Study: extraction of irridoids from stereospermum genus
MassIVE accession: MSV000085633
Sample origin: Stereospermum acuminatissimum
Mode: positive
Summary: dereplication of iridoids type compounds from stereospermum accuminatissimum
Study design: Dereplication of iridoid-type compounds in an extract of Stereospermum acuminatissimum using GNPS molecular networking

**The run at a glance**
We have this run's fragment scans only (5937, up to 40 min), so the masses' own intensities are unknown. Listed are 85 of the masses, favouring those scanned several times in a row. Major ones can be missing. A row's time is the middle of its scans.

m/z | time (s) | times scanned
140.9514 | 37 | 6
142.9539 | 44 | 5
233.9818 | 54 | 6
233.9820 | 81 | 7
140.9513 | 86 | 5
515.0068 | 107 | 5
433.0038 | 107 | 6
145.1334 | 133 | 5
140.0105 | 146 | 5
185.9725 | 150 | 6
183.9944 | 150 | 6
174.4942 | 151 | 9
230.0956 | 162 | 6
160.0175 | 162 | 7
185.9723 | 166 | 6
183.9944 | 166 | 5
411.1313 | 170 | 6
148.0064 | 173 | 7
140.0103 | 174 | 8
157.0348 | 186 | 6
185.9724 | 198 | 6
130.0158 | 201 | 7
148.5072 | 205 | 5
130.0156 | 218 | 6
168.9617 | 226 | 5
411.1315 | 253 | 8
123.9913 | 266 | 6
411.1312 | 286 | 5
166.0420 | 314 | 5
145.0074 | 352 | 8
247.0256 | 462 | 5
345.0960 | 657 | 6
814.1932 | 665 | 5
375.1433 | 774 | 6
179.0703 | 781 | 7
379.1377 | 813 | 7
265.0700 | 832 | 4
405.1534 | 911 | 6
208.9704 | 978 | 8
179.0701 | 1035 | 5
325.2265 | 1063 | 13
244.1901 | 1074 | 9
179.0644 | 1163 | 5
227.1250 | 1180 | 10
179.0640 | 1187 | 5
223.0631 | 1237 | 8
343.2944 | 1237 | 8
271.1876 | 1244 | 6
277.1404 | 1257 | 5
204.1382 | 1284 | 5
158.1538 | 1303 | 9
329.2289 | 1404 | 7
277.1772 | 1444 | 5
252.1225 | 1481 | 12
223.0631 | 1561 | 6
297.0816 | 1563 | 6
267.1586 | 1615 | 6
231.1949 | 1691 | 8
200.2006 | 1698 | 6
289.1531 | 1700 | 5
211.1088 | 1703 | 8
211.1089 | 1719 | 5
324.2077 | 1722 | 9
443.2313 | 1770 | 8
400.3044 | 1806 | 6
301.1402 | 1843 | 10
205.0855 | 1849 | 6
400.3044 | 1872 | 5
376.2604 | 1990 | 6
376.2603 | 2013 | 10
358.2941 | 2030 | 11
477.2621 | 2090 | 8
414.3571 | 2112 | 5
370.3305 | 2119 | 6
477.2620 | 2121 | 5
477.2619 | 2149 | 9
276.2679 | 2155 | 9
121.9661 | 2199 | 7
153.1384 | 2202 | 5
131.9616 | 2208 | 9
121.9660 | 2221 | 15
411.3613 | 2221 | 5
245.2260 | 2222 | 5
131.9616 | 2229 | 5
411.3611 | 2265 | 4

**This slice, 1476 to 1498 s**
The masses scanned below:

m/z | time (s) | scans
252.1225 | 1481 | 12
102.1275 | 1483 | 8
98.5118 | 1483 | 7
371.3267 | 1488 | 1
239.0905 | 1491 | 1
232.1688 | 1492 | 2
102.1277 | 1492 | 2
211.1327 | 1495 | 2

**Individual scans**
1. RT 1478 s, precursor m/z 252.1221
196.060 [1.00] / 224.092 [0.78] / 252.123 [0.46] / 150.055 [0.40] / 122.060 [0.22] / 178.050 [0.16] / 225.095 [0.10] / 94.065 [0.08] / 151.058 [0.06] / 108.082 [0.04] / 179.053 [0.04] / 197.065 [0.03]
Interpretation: Fragments: 224.092 C11H14NO4+, 196.060 C9H10NO4+. Ion C13H18NO4+, likely [M+H]+ of C13H17NO4; structure open.
Chance of each structure for C13H17NO4 [M+H]+:
  CCOC(=O)c1cc(C(=O)OCC)c(C)nc1C, p=0.43
  CCOC(=O)c1cnc(C)c(C(=O)OCC)c1C (in silico), p=0.03
  something else, p=0.54

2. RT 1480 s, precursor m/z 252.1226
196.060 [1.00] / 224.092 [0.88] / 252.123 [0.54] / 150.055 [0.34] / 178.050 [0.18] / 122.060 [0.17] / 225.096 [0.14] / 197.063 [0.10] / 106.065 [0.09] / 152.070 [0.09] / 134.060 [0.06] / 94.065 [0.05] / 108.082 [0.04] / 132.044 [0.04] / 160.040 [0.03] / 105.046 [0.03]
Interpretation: Assigned ions: 224.092 C11H14NO4+, 196.060 C9H10NO4+, 178.050 C9H8NO3+, 150.055 C8H8NO2+, 122.060 C7H8NO+, 106.065 C7H8N+. Ion C13H18NO4+, likely [M+H]+ of C13H17NO4; structure open.
Chance of each structure for C13H17NO4 [M+H]+:
  CCOC(=O)c1cc(C(=O)OCC)c(C)nc1C, p=0.43
  CCOC(=O)c1cnc(C)c(C(=O)OCC)c1C (in silico), p=0.03
  something else, p=0.54

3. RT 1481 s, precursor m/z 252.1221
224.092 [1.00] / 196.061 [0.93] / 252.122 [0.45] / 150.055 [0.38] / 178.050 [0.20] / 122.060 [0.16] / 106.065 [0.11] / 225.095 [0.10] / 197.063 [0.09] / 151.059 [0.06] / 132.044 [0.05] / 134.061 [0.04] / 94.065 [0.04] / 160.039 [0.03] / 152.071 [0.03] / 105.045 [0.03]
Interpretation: Fragment formulas: 224.092 C11H14NO4+, 196.061 C9H10NO4+. Ion C13H18NO4+, likely [M+H]+ of C13H17NO4; structure open. Likely class: Pyridines and derivatives.
Chance of each structure for C13H17NO4 [M+H]+:
  CCOC(=O)c1cc(C(=O)OCC)c(C)nc1C, p=0.43
  CCOC(=O)c1cnc(C)c(C(=O)OCC)c1C (in silico), p=0.03
  something else, p=0.54

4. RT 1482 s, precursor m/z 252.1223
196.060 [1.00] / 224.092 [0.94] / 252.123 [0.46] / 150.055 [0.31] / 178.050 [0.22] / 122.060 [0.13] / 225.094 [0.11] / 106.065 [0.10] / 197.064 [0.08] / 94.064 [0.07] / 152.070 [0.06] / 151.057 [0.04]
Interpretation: Peaks explained: 224.092 C11H14NO4+, 196.060 C9H10NO4+, 150.055 C8H8NO2+. Ion C13H18NO4+, likely [M+H]+ of C13H17NO4; structure open.
Chance of each structure for C13H17NO4 [M+H]+:
  CCOC(=O)c1cc(C(=O)OCC)c(C)nc1C, p=0.43
  CCOC(=O)c1cnc(C)c(C(=O)OCC)c1C (in silico), p=0.03
  something else, p=0.54

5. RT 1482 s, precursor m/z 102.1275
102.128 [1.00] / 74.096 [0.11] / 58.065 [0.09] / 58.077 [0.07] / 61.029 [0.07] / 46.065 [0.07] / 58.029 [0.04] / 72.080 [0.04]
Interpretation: Ion C6H16N+, likely [M+H]+ of C6H15N; structure open. Likely class: Organonitrogen compounds.
Chance of each structure for C6H15N [M+H]+:
  Triethylamine, CCN(CC)CC, p=0.38
  something else, p=0.62

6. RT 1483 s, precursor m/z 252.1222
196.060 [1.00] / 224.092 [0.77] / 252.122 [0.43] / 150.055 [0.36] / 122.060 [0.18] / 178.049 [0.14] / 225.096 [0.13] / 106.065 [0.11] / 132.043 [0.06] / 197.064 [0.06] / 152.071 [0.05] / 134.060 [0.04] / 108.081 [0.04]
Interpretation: Peaks explained: 224.092 C11H14NO4+, 196.060 C9H10NO4+, 150.055 C8H8NO2+, 122.060 C7H8NO+. Ion C13H18NO4+, likely [M+H]+ of C13H17NO4; structure open.
Chance of each structure for C13H17NO4 [M+H]+:
  CCOC(=O)c1cc(C(=O)OCC)c(C)nc1C, p=0.43
  CCOC(=O)c1cnc(C)c(C(=O)OCC)c1C (in silico), p=0.03
  something else, p=0.54

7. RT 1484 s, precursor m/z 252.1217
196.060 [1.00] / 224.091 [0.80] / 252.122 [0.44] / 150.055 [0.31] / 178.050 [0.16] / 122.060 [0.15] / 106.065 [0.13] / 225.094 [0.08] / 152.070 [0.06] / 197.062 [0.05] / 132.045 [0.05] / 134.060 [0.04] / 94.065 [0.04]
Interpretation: Fragment formulas: 224.091 C11H14NO4+, 196.060 C9H10NO4+. Likely CCOC(=O)c1cc(C(=O)OCC)c(C)nc1C (C13H17NO4, [M+H]+). Likely class: Pyridines and derivatives.
Chance of each structure for C13H17NO4 [M+H]+:
  CCOC(=O)c1cc(C(=O)OCC)c(C)nc1C, p=0.70
  diethyl 2-ethylpyridine-3,5-dicarboxylate, CCOC(=O)c1cnc(CC)c(C(=O)OCC)c1, p=0.08
  something else, p=0.22

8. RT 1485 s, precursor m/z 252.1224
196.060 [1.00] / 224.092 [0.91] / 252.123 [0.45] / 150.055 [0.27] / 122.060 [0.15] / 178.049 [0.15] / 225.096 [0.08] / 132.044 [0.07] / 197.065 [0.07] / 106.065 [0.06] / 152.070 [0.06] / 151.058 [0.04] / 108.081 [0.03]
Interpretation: Assigned ions: 224.092 C11H14NO4+, 196.060 C9H10NO4+, 150.055 C8H8NO2+, 122.060 C7H8NO+. Ion C13H18NO4+, likely [M+H]+ of C13H17NO4; structure open.
Chance of each structure for C13H17NO4 [M+H]+:
  CCOC(=O)c1cc(C(=O)OCC)c(C)nc1C, p=0.43
  CCOC(=O)c1cnc(C)c(C(=O)OCC)c1C (in silico), p=0.03
  something else, p=0.54

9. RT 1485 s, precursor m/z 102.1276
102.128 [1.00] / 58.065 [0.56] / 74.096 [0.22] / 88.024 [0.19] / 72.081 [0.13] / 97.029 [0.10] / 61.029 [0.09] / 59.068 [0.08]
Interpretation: Ion C6H16N+, likely [M+H]+ of C6H15N; structure open.
Chance of each structure for C6H15N [M+H]+:
  Triethylamine, CCN(CC)CC, p=0.39
  something else, p=0.61

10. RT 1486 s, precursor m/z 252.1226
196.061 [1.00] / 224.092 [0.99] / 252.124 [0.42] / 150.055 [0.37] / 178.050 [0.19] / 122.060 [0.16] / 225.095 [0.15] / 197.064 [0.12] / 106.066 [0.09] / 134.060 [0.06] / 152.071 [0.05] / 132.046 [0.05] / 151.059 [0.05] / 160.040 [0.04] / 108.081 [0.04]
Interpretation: Peaks explained: 224.092 C11H14NO4+, 196.061 C9H10NO4+, 178.050 C9H8NO3+, 150.055 C8H8NO2+. Ion C13H18NO4+, likely [M+H]+ of C13H17NO4; structure open.
Chance of each structure for C13H17NO4 [M+H]+:
  CCOC(=O)c1cc(C(=O)OCC)c(C)nc1C, p=0.43
  CCOC(=O)c1cnc(C)c(C(=O)OCC)c1C (in silico), p=0.03
  something else, p=0.54

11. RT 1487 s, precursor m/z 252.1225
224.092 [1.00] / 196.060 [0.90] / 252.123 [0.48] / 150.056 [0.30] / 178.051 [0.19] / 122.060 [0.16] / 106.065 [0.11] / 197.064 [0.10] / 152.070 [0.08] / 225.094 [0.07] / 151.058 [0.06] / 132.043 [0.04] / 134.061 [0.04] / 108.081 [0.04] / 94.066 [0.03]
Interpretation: Assigned product ions: 224.092 C11H14NO4+, 196.060 C9H10NO4+, 150.056 C8H8NO2+. Ion C13H18NO4+, likely [M+H]+ of C13H17NO4; structure open. Likely class: Pyridines and derivatives.
Chance of each structure for C13H17NO4 [M+H]+:
  CCOC(=O)c1cc(C(=O)OCC)c(C)nc1C, p=0.43
  CCOC(=O)c1cnc(C)c(C(=O)OCC)c1C (in silico), p=0.03
  something else, p=0.54

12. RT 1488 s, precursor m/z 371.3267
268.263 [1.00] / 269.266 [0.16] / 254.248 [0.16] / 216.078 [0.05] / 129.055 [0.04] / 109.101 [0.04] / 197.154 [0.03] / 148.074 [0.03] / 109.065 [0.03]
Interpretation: Assigned ions: 268.263 C17H34NO+, 254.248 C16H32NO+, 129.055 C6H9O3+. Ion formula C21H43N2O3+; adduct and structure open.

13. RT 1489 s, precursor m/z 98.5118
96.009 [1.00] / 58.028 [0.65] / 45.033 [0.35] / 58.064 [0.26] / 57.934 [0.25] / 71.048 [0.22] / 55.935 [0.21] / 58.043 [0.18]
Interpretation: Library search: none. No confident formula.

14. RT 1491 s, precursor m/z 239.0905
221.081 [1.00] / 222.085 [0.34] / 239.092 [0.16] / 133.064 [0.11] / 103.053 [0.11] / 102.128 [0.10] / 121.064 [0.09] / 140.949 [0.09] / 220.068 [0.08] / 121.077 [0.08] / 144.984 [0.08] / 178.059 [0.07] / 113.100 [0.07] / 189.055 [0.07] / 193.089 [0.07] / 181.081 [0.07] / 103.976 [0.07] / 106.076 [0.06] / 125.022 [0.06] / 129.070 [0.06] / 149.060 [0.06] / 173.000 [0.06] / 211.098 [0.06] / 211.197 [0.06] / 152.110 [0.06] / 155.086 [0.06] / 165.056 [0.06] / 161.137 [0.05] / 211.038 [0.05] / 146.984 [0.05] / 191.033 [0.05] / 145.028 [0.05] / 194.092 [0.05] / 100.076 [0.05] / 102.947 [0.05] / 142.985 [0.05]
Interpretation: Fragments: 221.081 C12H13O4+, 133.064 C9H9O+, 103.053 C8H7+. Ion formula C12H15O5+; adduct and structure open.

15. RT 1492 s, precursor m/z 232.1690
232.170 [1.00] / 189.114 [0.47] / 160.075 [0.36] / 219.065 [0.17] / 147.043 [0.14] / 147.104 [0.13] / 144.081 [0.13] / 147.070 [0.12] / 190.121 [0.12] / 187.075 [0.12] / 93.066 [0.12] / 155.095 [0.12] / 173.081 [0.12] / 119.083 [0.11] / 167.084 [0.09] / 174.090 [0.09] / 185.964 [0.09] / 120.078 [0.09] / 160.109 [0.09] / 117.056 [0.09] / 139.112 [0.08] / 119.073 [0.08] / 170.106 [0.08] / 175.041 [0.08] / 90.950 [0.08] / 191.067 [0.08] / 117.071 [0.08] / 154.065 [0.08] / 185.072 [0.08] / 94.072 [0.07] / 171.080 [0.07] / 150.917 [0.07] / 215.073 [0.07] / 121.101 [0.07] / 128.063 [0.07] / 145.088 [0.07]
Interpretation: Assigned ions: 160.075 C10H10NO+, 144.081 C10H10N+, 139.112 C9H15O+. Ion formula C15H22NO+; adduct and structure open.

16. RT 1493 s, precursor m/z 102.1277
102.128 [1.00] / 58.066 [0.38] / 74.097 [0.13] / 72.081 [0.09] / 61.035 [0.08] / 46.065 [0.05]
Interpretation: Peaks explained: 74.097 C4H12N+, 72.081 C4H10N+, 58.066 C3H8N+, 46.065 C2H8N+. Ion C6H16N+, likely [M+H]+ of C6H15N; structure open. Likely class: Organonitrogen compounds.

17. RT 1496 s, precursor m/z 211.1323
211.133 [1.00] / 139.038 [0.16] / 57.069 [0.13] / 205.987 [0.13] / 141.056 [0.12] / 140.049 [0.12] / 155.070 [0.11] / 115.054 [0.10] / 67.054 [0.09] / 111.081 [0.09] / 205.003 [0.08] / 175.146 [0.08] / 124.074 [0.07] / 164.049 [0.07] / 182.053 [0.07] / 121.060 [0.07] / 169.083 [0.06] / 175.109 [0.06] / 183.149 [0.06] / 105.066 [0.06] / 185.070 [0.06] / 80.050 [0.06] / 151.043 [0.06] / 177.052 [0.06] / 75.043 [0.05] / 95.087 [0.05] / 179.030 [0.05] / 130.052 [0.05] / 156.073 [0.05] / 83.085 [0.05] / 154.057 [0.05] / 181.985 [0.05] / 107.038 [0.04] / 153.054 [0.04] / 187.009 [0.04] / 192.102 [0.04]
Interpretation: Assigned product ions: 155.070 C8H11O3+, 115.054 C9H7+, 111.081 C7H11O+, 75.043 C3H7O2+, 67.054 C5H7+, 57.069 C4H9+. Ion formula probably C12H19O3+.

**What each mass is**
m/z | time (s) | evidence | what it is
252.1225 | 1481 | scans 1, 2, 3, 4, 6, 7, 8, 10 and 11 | likely CCOC(=O)c1cc(C(=O)OCC)c(C)nc1C, C13H17NO4 [M+H]+
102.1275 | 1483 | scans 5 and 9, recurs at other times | probably C6H15N [M+H]+ (perhaps background, or a peak's tail)
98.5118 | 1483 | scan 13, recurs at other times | unlabelled (perhaps background, or a peak's tail)
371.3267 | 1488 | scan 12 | C21H43N2O3+
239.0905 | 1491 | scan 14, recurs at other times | C12H15O5+ (perhaps background, or a peak's tail)
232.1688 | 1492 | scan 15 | probably C15H22NO+
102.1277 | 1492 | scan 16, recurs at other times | probably C6H15N [M+H]+ (perhaps background, or a peak's tail)
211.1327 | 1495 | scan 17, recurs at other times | tentatively C12H19O3+ (perhaps background, or a peak's tail)